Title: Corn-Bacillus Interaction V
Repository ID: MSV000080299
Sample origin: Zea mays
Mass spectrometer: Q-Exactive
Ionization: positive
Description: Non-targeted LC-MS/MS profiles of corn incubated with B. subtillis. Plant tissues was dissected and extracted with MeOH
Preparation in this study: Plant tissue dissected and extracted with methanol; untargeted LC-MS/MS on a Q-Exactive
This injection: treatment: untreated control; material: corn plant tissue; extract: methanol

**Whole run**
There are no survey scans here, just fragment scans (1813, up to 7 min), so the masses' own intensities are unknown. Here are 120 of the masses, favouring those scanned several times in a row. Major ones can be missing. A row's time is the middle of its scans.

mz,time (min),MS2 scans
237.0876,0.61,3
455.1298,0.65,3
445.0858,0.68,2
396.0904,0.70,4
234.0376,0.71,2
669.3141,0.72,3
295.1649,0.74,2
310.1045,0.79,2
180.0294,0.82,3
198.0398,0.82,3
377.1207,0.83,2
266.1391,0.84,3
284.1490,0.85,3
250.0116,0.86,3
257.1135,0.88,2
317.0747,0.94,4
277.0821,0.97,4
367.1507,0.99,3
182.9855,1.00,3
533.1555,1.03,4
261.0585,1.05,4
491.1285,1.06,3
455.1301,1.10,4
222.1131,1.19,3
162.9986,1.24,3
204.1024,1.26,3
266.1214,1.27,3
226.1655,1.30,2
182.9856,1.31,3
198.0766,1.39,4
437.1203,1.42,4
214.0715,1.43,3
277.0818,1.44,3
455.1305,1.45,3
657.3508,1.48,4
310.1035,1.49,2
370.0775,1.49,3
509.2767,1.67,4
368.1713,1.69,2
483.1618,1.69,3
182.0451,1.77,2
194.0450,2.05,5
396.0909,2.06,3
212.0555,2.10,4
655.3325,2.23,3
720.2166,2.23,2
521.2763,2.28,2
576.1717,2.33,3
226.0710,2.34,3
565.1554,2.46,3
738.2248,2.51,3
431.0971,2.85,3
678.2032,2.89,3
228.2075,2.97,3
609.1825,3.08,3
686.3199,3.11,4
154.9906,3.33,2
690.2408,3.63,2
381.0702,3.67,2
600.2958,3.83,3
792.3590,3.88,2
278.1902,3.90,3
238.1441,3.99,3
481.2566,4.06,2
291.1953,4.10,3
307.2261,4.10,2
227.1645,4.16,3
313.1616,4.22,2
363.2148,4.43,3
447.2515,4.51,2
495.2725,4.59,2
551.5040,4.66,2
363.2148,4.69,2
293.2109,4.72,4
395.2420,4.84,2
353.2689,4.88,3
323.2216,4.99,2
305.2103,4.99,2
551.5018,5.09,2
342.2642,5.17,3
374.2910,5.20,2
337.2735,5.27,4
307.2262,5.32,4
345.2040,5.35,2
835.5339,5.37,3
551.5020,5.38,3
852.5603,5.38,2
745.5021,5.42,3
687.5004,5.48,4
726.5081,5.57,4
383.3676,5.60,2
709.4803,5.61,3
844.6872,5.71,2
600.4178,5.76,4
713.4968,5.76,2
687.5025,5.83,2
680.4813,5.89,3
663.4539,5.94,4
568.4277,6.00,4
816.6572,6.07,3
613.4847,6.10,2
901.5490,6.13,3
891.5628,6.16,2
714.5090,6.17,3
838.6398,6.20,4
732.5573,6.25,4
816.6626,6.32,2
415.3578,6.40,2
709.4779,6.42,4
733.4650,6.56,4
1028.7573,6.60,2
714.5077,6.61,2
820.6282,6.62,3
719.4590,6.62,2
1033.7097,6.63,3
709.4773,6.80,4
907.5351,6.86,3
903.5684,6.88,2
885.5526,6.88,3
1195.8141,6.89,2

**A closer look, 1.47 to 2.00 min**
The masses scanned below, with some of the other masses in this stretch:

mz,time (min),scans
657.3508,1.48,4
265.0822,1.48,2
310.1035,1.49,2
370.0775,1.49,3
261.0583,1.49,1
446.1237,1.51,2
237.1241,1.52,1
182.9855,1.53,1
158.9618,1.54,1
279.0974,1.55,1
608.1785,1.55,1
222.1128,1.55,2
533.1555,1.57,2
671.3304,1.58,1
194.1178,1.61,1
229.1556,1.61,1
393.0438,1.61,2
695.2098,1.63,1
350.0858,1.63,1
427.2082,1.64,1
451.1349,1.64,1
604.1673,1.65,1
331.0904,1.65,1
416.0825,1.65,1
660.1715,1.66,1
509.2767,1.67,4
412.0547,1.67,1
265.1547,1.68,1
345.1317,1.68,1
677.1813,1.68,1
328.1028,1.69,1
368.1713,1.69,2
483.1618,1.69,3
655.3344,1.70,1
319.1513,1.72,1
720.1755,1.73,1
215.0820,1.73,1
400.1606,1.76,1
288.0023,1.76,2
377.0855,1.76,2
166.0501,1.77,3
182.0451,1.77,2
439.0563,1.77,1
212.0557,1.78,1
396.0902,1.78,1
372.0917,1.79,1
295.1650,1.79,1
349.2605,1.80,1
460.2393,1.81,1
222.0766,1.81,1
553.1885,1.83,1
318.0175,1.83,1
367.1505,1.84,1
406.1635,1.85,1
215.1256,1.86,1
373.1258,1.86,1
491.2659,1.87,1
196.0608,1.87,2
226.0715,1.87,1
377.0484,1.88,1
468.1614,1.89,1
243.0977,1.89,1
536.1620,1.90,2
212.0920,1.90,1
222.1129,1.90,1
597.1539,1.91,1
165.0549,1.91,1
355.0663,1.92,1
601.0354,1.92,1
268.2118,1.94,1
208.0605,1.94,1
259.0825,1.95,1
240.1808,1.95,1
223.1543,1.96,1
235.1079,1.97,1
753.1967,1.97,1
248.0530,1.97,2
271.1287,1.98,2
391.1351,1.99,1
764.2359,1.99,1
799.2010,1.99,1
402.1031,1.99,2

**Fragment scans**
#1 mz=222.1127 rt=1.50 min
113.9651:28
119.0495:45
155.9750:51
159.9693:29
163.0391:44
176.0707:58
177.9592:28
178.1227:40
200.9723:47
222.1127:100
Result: Ion formula C12H16NO3+; adduct and structure open. Some main peaks are unassigned, so the spectrum may be mixed.

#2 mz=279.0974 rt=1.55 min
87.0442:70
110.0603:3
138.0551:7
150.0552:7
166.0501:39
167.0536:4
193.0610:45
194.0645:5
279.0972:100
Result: Best ion formula, uncertain: C13H15N2O5+. Another ion of the same compound would help confirm this.
Assigned peaks: 87.0442 = C4H7O2+ | 110.0603 = C6H8NO+ | 138.0551 = C7H8NO2+ | 150.0552 = C8H8NO2+ | 166.0501 = C8H8NO3+ | 193.0610 = C9H9N2O3+ | 279.0972 = C13H15N2O5+ precursor

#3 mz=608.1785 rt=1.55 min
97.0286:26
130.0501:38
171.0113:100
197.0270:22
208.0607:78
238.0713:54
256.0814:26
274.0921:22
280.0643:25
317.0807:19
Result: Small ions: 130.0501 C5H8NO3+, 97.0286 C5H5O2+. No formula scored well. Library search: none.

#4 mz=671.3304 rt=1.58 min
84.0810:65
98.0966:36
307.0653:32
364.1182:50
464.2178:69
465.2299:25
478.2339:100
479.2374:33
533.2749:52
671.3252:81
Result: Small ions: 98.0966 C6H12N+, 84.0810 C5H10N+. Commonly read as 84.0810 (lysine or pipecolate immonium), though other structures fit. No formula scored well. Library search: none.

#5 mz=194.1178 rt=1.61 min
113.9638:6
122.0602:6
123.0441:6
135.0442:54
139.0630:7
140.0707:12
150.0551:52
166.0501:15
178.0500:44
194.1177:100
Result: Ion formula C11H16NO2+; adduct and structure open.
Assigned peaks: 122.0602 = C7H8NO+ | 123.0441 = C7H7O2+ | 135.0442 = C8H7O2+ | 139.0630 = C7H9NO2+• | 140.0707 = C7H10NO2+ | 150.0551 = C8H8NO2+ | 194.1177 = C11H16NO2+ precursor

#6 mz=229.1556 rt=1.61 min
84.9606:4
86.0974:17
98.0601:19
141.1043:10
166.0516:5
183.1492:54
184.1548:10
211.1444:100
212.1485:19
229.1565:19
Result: Ion formula C11H21N2O3+; adduct and structure open. Possibly formed in the source.
Assigned peaks: 86.0974 = C5H12N+ | 98.0601 = C5H8NO+ | 183.1492 = C10H19N2O+ | 211.1444 = C11H19N2O2+ | 229.1565 = C11H21N2O3+ precursor

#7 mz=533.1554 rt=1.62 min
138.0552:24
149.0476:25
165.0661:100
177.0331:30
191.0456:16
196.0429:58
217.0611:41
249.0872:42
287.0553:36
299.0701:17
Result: Ion C20H29N4O11S+, likely [M+H]+ of C20H28N4O11S; structure open. A better scan would help confirm this.
Assigned peaks: 138.0552 = C7H8NO2+ | 149.0476 = C8H7NO2+• | 165.0661 = C8H9N2O2+ | 191.0456 = C9H7N2O3+ | 196.0429 = C9H10NO2S+ | 249.0872 = C12H13N2O4+ | 299.0701 = C12H15N2O5S+

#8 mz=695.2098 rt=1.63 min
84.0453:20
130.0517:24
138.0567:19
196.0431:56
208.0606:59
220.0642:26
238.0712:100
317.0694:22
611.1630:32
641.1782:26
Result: Precursor loses 3 H2O to 641.1782. Small ions: 84.0453 C4H6NO+. Commonly read as 84.0453 (glutamate or glutamine fragment), though other structures fit. No formula scored well. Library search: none.

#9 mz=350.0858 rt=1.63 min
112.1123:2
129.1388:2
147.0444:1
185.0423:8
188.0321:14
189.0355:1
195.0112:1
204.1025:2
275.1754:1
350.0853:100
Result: Ion C14H17NNaO8+, likely [M+Na]+ of C14H17NO8; structure open.
Ranked candidates for C14H17NO8 [M+Na]+: 32% HBOA + O-Hex, O=C1Nc2ccccc2OC1OC1OC(CO)C(O)C(O)C1O | 5% O=C1Oc2ccccc2NC1OC1OC(CO)C(O)C(O)C1O | 63% not listed
Assigned peaks: 112.1123 = C7H14N+ | 147.0444 = C9H7O2+ | 185.0423 = C6H10NaO5+ | 188.0321 = C8H7NNaO3+ | 204.1025 = C12H14NO2+ | 350.0853 = C14H17NNaO8+ precursor

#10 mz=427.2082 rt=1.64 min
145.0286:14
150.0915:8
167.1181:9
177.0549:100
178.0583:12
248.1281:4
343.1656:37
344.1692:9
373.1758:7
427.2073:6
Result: Ion C20H31N2O8+, likely [M+H]+ of C20H30N2O8; structure open. Likely class: Cinnamic acids and derivatives.
Ranked candidates for C20H30N2O8 [M+H]+: 21% COc1cc(C=CC(=O)NCCCCNCC(=O)C(O)C(O)C(O)CO)ccc1O (in silico) | 79% not listed
Assigned peaks: 145.0286 = C9H5O2+ | 150.0915 = C9H12NO+ | 167.1181 = C9H15N2O+ | 177.0549 = C10H9O3+ | 248.1281 = C14H18NO3+ | 343.1656 = C19H23N2O4+ | 373.1758 = C20H25N2O5+ | 427.2073 = C20H31N2O8+ precursor

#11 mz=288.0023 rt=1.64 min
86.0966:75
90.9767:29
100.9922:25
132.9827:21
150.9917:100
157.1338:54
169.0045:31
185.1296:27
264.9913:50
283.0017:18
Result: Reads as calcium adduct ion (CaC9H9N2O5Na+). A better scan would help confirm this.

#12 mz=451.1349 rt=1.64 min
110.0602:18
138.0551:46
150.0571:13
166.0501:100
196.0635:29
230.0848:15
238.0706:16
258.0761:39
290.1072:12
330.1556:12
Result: Best ion formula, uncertain: C20H23N2O10+.
Assigned peaks: 110.0602 = C6H8NO+ | 138.0551 = C7H8NO2+ | 166.0501 = C8H8NO3+ | 196.0635 = C12H8N2O+• | 230.0848 = C16H10N2+• | 238.0706 = C11H12NO5+ | 258.0761 = C14H12NO4+

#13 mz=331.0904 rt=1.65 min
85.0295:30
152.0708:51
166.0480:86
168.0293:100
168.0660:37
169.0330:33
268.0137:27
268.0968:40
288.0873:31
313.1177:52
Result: The ion at 166.0480 would be the monomer if this is a proton-bound dimer. Small ions: 168.0660 C8H10NO3+, 152.0708 C8H10NO2+. No formula scored well. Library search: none.

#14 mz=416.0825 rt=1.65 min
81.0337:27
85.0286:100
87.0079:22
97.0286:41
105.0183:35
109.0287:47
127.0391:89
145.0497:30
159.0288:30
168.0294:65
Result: Ion C16H18NO12+, likely [M+H]+ of C16H17NO12; structure open.
Assigned peaks: 81.0337 = C5H5O+ | 85.0286 = C4H5O2+ | 87.0079 = C3H3O3+ | 97.0286 = C5H5O2+ | 105.0183 = C3H5O4+ | 109.0287 = C6H5O2+ | 127.0391 = C6H7O3+ | 145.0497 = C6H9O4+ | 159.0288 = C6H7O5+ | 168.0294 = C7H6NO4+

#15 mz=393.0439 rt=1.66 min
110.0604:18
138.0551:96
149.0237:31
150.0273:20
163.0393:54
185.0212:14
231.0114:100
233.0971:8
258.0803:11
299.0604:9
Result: Ion C15H14NaO11+, likely [M+Na]+ of C15H14O11; structure open. A better scan would help confirm this.
Ranked candidates for C15H14O11 [M+Na]+: 46% 2-O-Caffeoylhydroxycitric acid, O=C(O)CC(O)(C(=O)O)C(OC(=O)C=Cc1ccc(O)c(O)c1)C(=O)O | 54% not listed
Assigned peaks: 149.0237 = C8H5O3+ | 163.0393 = C9H7O3+ | 185.0212 = C9H6NaO3+ | 231.0114 = C6H8NaO8+

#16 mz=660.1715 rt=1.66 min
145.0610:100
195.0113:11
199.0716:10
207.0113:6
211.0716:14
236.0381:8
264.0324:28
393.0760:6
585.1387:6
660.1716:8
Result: Ion C26H34N3O15S+, likely [M+H]+ of C26H33N3O15S; structure open. Likely class: Carboxylic acids and derivatives.
Assigned peaks: 145.0610 = C5H9N2O3+ | 195.0113 = C9H7O3S+ | 199.0716 = C8H11N2O4+ | 207.0113 = C10H7O3S+ | 211.0716 = C9H11N2O4+ | 236.0381 = C11H10NO3S+ | 585.1387 = C24H29N2O13S+ | 660.1716 = C26H34N3O15S+ precursor

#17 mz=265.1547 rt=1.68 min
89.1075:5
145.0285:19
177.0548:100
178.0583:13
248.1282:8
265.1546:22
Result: Feruloylputrescine, C14H20N2O3, [M+H]+, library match (level 2). SMILES COc1cc(C=CC(=O)NCCCCN)ccc1O. Belongs to Phenylpropanoids and polyketides > Cinnamic acids and derivatives.
Assigned peaks: 89.1075 = C4H13N2+ from *NCCCCN | 145.0285 = C9H5O2+ | 177.0548 = C10H9O3+ feruloyl acylium | 248.1282 = C14H18NO3+ | 265.1546 = C14H21N2O3+ precursor

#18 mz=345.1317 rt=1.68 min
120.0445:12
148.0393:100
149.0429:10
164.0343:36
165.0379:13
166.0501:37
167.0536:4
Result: Comes out with scan 9, and together they fit one molecule, C14H17NO8, as [M+Na]+ there and [M+NH4]+ here. The ion is then C14H21N2O8+.
Ranked candidates for C14H17NO8 [M+NH4]+: 23% HBOA + O-Hex, O=C1Nc2ccccc2OC1OC1OC(CO)C(O)C(O)C1O | 7% O=C1Oc2ccccc2NC1OC1OC(CO)C(O)C(O)C1O | 7% O=C1C(OC2OC(CO)C(O)C(O)C2O)c2ccccc2N1O (in silico) | 63% not listed
Assigned peaks: 120.0445 = C7H6NO+ | 148.0393 = C8H6NO2+ | 164.0343 = C8H6NO3+ | 166.0501 = C8H8NO3+

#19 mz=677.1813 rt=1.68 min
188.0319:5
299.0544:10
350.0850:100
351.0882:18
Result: Appears at about the same time as scan 9, and the two masses fit one molecule, C14H17NO8, as [M+Na]+ there and [2M+Na]+ here. That would make the ion C28H34N2NaO16+.
Assigned peaks: 188.0319 = C8H7NNaO3+ | 350.0850 = C14H17NNaO8+

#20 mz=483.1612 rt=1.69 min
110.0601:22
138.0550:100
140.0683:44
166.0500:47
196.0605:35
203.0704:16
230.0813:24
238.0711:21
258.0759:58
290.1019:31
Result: Best ion formula, uncertain: C21H27N2O11+.
Assigned peaks: 110.0601 = C6H8NO+ | 138.0550 = C7H8NO2+ | 166.0500 = C8H8NO3+ | 196.0605 = C9H10NO4+ | 203.0704 = C12H11O3+ | 230.0813 = C13H12NO3+ | 238.0711 = C11H12NO5+ | 258.0759 = C14H12NO4+ | 290.1019 = C15H16NO5+

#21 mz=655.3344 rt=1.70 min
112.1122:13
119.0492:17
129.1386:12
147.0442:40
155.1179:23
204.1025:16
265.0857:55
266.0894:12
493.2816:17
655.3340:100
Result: Ion C34H47N4O9+, likely [M+H]+ of C34H46N4O9; structure open.
Assigned peaks: 112.1122 = C7H14N+ | 119.0492 = C8H7O+ | 129.1386 = C7H17N2+ | 147.0442 = C9H7O2+ | 155.1179 = C8H15N2O+ | 204.1025 = C12H14NO2+ | 265.0857 = C17H13O3+ | 493.2816 = C28H37N4O4+ | 655.3340 = C34H47N4O9+ precursor

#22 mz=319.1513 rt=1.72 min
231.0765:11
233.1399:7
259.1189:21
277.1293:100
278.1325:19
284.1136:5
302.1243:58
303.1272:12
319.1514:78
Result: Best ion formula, uncertain: C14H19N6O3+.
Assigned peaks: 231.0765 = C12H11N2O3+ | 233.1399 = C12H17N4O+ | 259.1189 = C13H15N4O2+ | 277.1293 = C13H17N4O3+ | 284.1136 = C14H14N5O2+ | 302.1243 = C14H16N5O3+ | 319.1514 = C14H19N6O3+ precursor

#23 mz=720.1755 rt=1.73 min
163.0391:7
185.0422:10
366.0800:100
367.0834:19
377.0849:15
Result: Level 4: C24H37N3O20S | [M+H]+.
Assigned peaks: 163.0391 = C9H7O3+ | 185.0422 = C12H9S+

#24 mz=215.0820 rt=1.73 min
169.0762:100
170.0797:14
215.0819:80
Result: Ion C12H11N2O2+, likely [M+H]+ of C12H10N2O2; structure open.
Ranked candidates for C12H10N2O2 [M+H]+: 32% 4,9-dihydro-3H-pyrido[3,4-b]indole-3-carboxylic acid, O=C(O)C1Cc2c([nH]c3ccccc23)C=N1 | 68% not listed
Assigned peaks: 169.0762 = C11H9N2+ | 215.0819 = C12H11N2O2+ precursor

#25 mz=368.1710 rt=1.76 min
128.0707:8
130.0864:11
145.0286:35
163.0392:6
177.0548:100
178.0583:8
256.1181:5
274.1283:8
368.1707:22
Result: Best ion formula, uncertain: C18H26NO7+. A better scan would help confirm this.
Assigned peaks: 128.0707 = C6H10NO2+ | 130.0864 = C6H12NO2+ | 145.0286 = C9H5O2+ | 163.0392 = C9H7O3+ | 177.0548 = C10H9O3+ | 256.1181 = C12H18NO5+ | 274.1283 = C12H20NO6+ | 368.1707 = C18H26NO7+ precursor

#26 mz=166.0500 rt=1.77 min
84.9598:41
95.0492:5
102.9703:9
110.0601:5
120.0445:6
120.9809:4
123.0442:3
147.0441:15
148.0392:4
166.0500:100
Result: Ion formula C8H8NO3+; adduct and structure open. Possibly formed in the source.

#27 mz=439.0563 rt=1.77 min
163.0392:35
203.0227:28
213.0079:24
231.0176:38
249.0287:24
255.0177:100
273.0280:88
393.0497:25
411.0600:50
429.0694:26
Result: Likely metal adduct ion.

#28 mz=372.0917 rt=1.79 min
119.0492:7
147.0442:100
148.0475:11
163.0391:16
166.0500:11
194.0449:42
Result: Best ion formula, uncertain: C15H18NO10+.
Assigned peaks: 119.0492 = C8H7O+ | 147.0442 = C9H7O2+ | 163.0391 = C9H7O3+ | 166.0500 = C8H8NO3+ | 194.0449 = C9H8NO4+

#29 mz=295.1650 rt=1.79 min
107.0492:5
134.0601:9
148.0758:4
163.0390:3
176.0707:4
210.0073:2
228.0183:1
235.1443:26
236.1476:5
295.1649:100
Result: Tentatively H-Tyr-Leu-OH, CC(C)CC(NC(=O)C(N)Cc1ccc(O)cc1)C(=O)O or a related isomer (C15H22N2O4, [M+H]+). Likely class: Carboxylic acids and derivatives. A better scan would help confirm this.
Ranked candidates for C15H22N2O4 [M+H]+: 5% H-Tyr-Leu-OH, CC(C)CC(NC(=O)C(N)Cc1ccc(O)cc1)C(=O)O | 5% H-Tyr-Ile-OH, CCC(C)C(NC(=O)C(N)Cc1ccc(O)cc1)C(=O)O | 3% CCCCC(NC(=O)C(N)Cc1ccc(O)cc1)C(=O)O | 87% not listed
Assigned peaks: 107.0492 = C7H7O+ | 134.0601 = C8H8NO+ | 148.0758 = C9H10NO+ | 163.0390 = C9H7O3+ | 176.0707 = C10H10NO2+ | 235.1443 = C13H19N2O2+ | 295.1649 = C15H23N2O4+ precursor

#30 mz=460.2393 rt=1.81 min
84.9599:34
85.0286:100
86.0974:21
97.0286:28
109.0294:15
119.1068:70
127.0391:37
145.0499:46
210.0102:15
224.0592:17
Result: Ion formula C18H38NO12+; adduct and structure open. Likely class: Organooxygen compounds.
Assigned peaks: 85.0286 = C4H5O2+ | 97.0286 = C5H5O2+ | 109.0294 = C6H5O2+ | 119.1068 = C6H15O2+ | 127.0391 = C6H7O3+ | 145.0499 = C6H9O4+

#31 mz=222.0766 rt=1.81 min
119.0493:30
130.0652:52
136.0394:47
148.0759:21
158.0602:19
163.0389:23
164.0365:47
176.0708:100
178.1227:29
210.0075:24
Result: Ion C11H12NO4+, likely [M+H]+ of C11H11NO4; structure open.
Assigned peaks: 119.0493 = C8H7O+ | 130.0652 = C9H8N+ | 136.0394 = C7H6NO2+ | 148.0759 = C9H10NO+ | 158.0602 = C10H8NO+ | 163.0389 = C9H7O3+ | 176.0708 = C10H10NO2+

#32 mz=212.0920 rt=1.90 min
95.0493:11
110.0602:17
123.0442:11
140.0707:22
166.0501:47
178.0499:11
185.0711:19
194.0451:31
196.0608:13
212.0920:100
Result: Ion formula C10H14NO4+; adduct and structure open.
Assigned peaks: 95.0493 = C6H7O+ | 110.0602 = C6H8NO+ | 123.0442 = C7H7O2+ | 140.0707 = C7H10NO2+ | 166.0501 = C8H8NO3+ | 178.0499 = C9H8NO3+ | 196.0608 = C9H10NO4+ | 212.0920 = C10H14NO4+ precursor

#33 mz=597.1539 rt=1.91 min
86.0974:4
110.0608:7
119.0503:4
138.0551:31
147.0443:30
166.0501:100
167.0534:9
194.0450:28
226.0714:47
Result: Small ions: 138.0551 C7H8NO2+, 110.0608 C6H8NO+. No formula scored well. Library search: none.

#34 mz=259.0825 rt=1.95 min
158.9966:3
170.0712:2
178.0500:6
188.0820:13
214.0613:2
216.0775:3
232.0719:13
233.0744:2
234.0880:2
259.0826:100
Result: Ion C12H11N4O3+, likely [M+H]+ of C12H10N4O3; structure open. Likely class: Pteridines and derivatives.
Ranked candidates for C12H10N4O3 [M+H]+: 9% 8-methoxy-7-methyl-1H-benzo[g]pteridine-2,4-dione, COc1cc2nc3[nH]c(=O)[nH]c(=O)c3nc2cc1C | 7% 11-hydroxylumichrome, Cc1cc2nc3[nH]c(=O)[nH]c(=O)c3nc2cc1CO | 84% not listed
Assigned peaks: 170.0712 = C10H8N3+ | 178.0500 = C9H8NO3+ | 188.0820 = C10H10N3O+ | 214.0613 = C11H8N3O2+ | 216.0775 = C11H10N3O2+ | 232.0719 = C11H10N3O3+ | 259.0826 = C12H11N4O3+ precursor

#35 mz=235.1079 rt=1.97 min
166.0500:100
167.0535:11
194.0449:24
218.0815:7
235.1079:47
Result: Ion C12H15N2O3+, likely [M+H]+ of C12H14N2O3; structure open.
Assigned peaks: 166.0500 = C8H8NO3+ | 218.0815 = C12H12NO3+ | 235.1079 = C12H15N2O3+ precursor

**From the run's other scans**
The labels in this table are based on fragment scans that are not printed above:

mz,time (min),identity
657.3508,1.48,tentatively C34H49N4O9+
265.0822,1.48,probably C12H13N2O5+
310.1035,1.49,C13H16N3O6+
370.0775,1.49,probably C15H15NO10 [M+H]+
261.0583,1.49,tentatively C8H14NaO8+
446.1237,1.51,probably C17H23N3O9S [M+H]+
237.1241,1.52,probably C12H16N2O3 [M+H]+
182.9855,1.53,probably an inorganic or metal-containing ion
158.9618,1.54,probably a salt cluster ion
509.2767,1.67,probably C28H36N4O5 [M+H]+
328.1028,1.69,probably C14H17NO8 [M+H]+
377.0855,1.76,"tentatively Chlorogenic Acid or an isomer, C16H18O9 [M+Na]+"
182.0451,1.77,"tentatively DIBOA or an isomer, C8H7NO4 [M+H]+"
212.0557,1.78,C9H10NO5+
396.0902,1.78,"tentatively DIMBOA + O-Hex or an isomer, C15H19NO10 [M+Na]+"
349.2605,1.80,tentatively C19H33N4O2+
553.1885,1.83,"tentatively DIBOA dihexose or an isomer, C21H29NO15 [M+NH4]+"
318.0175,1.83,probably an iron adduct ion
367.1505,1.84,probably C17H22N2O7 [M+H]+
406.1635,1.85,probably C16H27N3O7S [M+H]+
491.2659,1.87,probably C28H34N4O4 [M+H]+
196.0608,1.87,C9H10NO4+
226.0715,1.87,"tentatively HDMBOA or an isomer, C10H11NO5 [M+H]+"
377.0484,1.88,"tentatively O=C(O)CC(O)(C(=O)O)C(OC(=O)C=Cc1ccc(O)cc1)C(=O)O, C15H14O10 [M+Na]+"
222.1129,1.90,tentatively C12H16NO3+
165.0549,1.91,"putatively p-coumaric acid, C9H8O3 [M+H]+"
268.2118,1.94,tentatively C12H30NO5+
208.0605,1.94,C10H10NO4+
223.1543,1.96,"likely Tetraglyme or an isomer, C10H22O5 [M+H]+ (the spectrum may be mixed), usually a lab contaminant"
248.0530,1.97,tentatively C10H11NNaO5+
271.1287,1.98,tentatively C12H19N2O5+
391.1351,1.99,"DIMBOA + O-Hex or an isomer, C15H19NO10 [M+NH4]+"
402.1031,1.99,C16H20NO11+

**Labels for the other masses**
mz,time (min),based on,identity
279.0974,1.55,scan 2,tentatively C13H15N2O5+
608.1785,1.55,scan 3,unknown
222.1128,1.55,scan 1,probably C12H16NO3+ (the spectrum may be mixed)
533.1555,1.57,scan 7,probably C20H28N4O11S [M+H]+
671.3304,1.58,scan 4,unknown
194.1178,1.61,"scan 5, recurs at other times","C11H16NO2+ (perhaps background, or a peak's tail)"
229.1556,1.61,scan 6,probably C11H21N2O3+
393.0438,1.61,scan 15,probably C15H14O11 [M+Na]+
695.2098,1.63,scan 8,unknown
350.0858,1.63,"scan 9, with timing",probably [M+Na]+ of the molecule that gives 345.1317 (C14H17NO8)
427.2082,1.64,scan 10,probably C20H30N2O8 [M+H]+
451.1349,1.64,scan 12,tentatively C20H23N2O10+
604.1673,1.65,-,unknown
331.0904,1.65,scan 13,unknown
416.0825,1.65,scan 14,probably C16H17NO12 [M+H]+
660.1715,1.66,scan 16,probably C26H33N3O15S [M+H]+
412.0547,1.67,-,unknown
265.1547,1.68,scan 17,"putatively Feruloylputrescine, C14H20N2O3 [M+H]+"
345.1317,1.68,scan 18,probably C14H17NO8 [M+NH4]+
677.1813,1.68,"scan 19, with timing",probably [2M+Na]+ of the molecule that gives 328.1028 (C14H17NO8)
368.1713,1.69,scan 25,tentatively C18H26NO7+
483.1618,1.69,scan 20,tentatively C21H27N2O11+
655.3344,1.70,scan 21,probably C34H46N4O9 [M+H]+
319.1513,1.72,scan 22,tentatively C14H19N6O3+
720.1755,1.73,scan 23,probably C24H37N3O20S [M+H]+
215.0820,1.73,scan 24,probably C12H10N2O2 [M+H]+
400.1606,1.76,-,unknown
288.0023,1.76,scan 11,probably a calcium adduct ion
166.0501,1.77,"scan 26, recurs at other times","probably C8H8NO3+ (perhaps background, or a peak's tail)"
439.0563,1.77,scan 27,probably a metal adduct ion
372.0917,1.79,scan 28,tentatively C15H18NO10+
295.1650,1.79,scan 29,"tentatively H-Tyr-Leu-OH or an isomer, C15H22N2O4 [M+H]+"
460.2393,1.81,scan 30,C18H38NO12+
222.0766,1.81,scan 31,probably C11H11NO4 [M+H]+
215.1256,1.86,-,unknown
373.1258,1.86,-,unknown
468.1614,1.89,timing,probably [2M+NH4]+ of the molecule that gives 226.0715 (tentatively HDMBOA or an isomer)
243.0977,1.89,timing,probably [M+NH4]+ of the molecule that gives 226.0715 (tentatively HDMBOA or an isomer)
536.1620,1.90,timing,probably [M+H]+ of the molecule that gives 553.1885 (tentatively DIBOA dihexose or an isomer)
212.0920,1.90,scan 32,C10H14NO4+
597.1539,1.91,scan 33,unknown
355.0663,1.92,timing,probably [M+H]+ of the molecule that gives 377.0484 (C15H14O10)
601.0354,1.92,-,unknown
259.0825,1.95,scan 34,probably C12H10N4O3 [M+H]+
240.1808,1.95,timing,"probably [M+NH4]+ of the molecule that gives 223.1543 (likely Tetraglyme or an isomer), usually a lab contaminant"
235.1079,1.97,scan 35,probably C12H14N2O3 [M+H]+
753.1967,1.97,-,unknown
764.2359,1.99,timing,probably [2M+NH4]+ of the molecule that gives 391.1351 (DIMBOA + O-Hex or an isomer)
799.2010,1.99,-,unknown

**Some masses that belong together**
- At 1.68 min, 2 masses probably come from one molecule, C14H17NO8: 345.1317 [M+NH4]+ and 350.0858 [M+Na]+.
- At 1.69 min, 2 masses probably come from one molecule, C14H17NO8: 328.1028 [M+H]+ and 677.1813 [2M+Na]+.
- At 1.83 min, 2 masses probably come from one molecule, tentatively DIBOA dihexose or an isomer (C21H29NO15): 553.1885 [M+NH4]+ and 536.1620 [M+H]+.
- At 1.87 min, 3 masses probably come from one molecule, tentatively HDMBOA or an isomer (C10H11NO5): 226.0715 [M+H]+, 243.0977 [M+NH4]+ and 468.1614 [2M+NH4]+.
- At 1.88 min, 2 masses probably come from one molecule, tentatively O=C(O)CC(O)(C(=O)O)C(OC(=O)C=Cc1ccc(O)cc1)C(=O)O (C15H14O10): 377.0484 [M+Na]+ and 355.0663 [M+H]+.
- At 1.96 min, 2 masses probably come from one molecule, likely Tetraglyme or an isomer (C10H22O5), usually a lab contaminant: 223.1543 [M+H]+ and 240.1808 [M+NH4]+.
- At 1.99 min, 2 masses probably come from one molecule, DIMBOA + O-Hex or an isomer (C15H19NO10): 391.1351 [M+NH4]+ and 764.2359 [2M+NH4]+.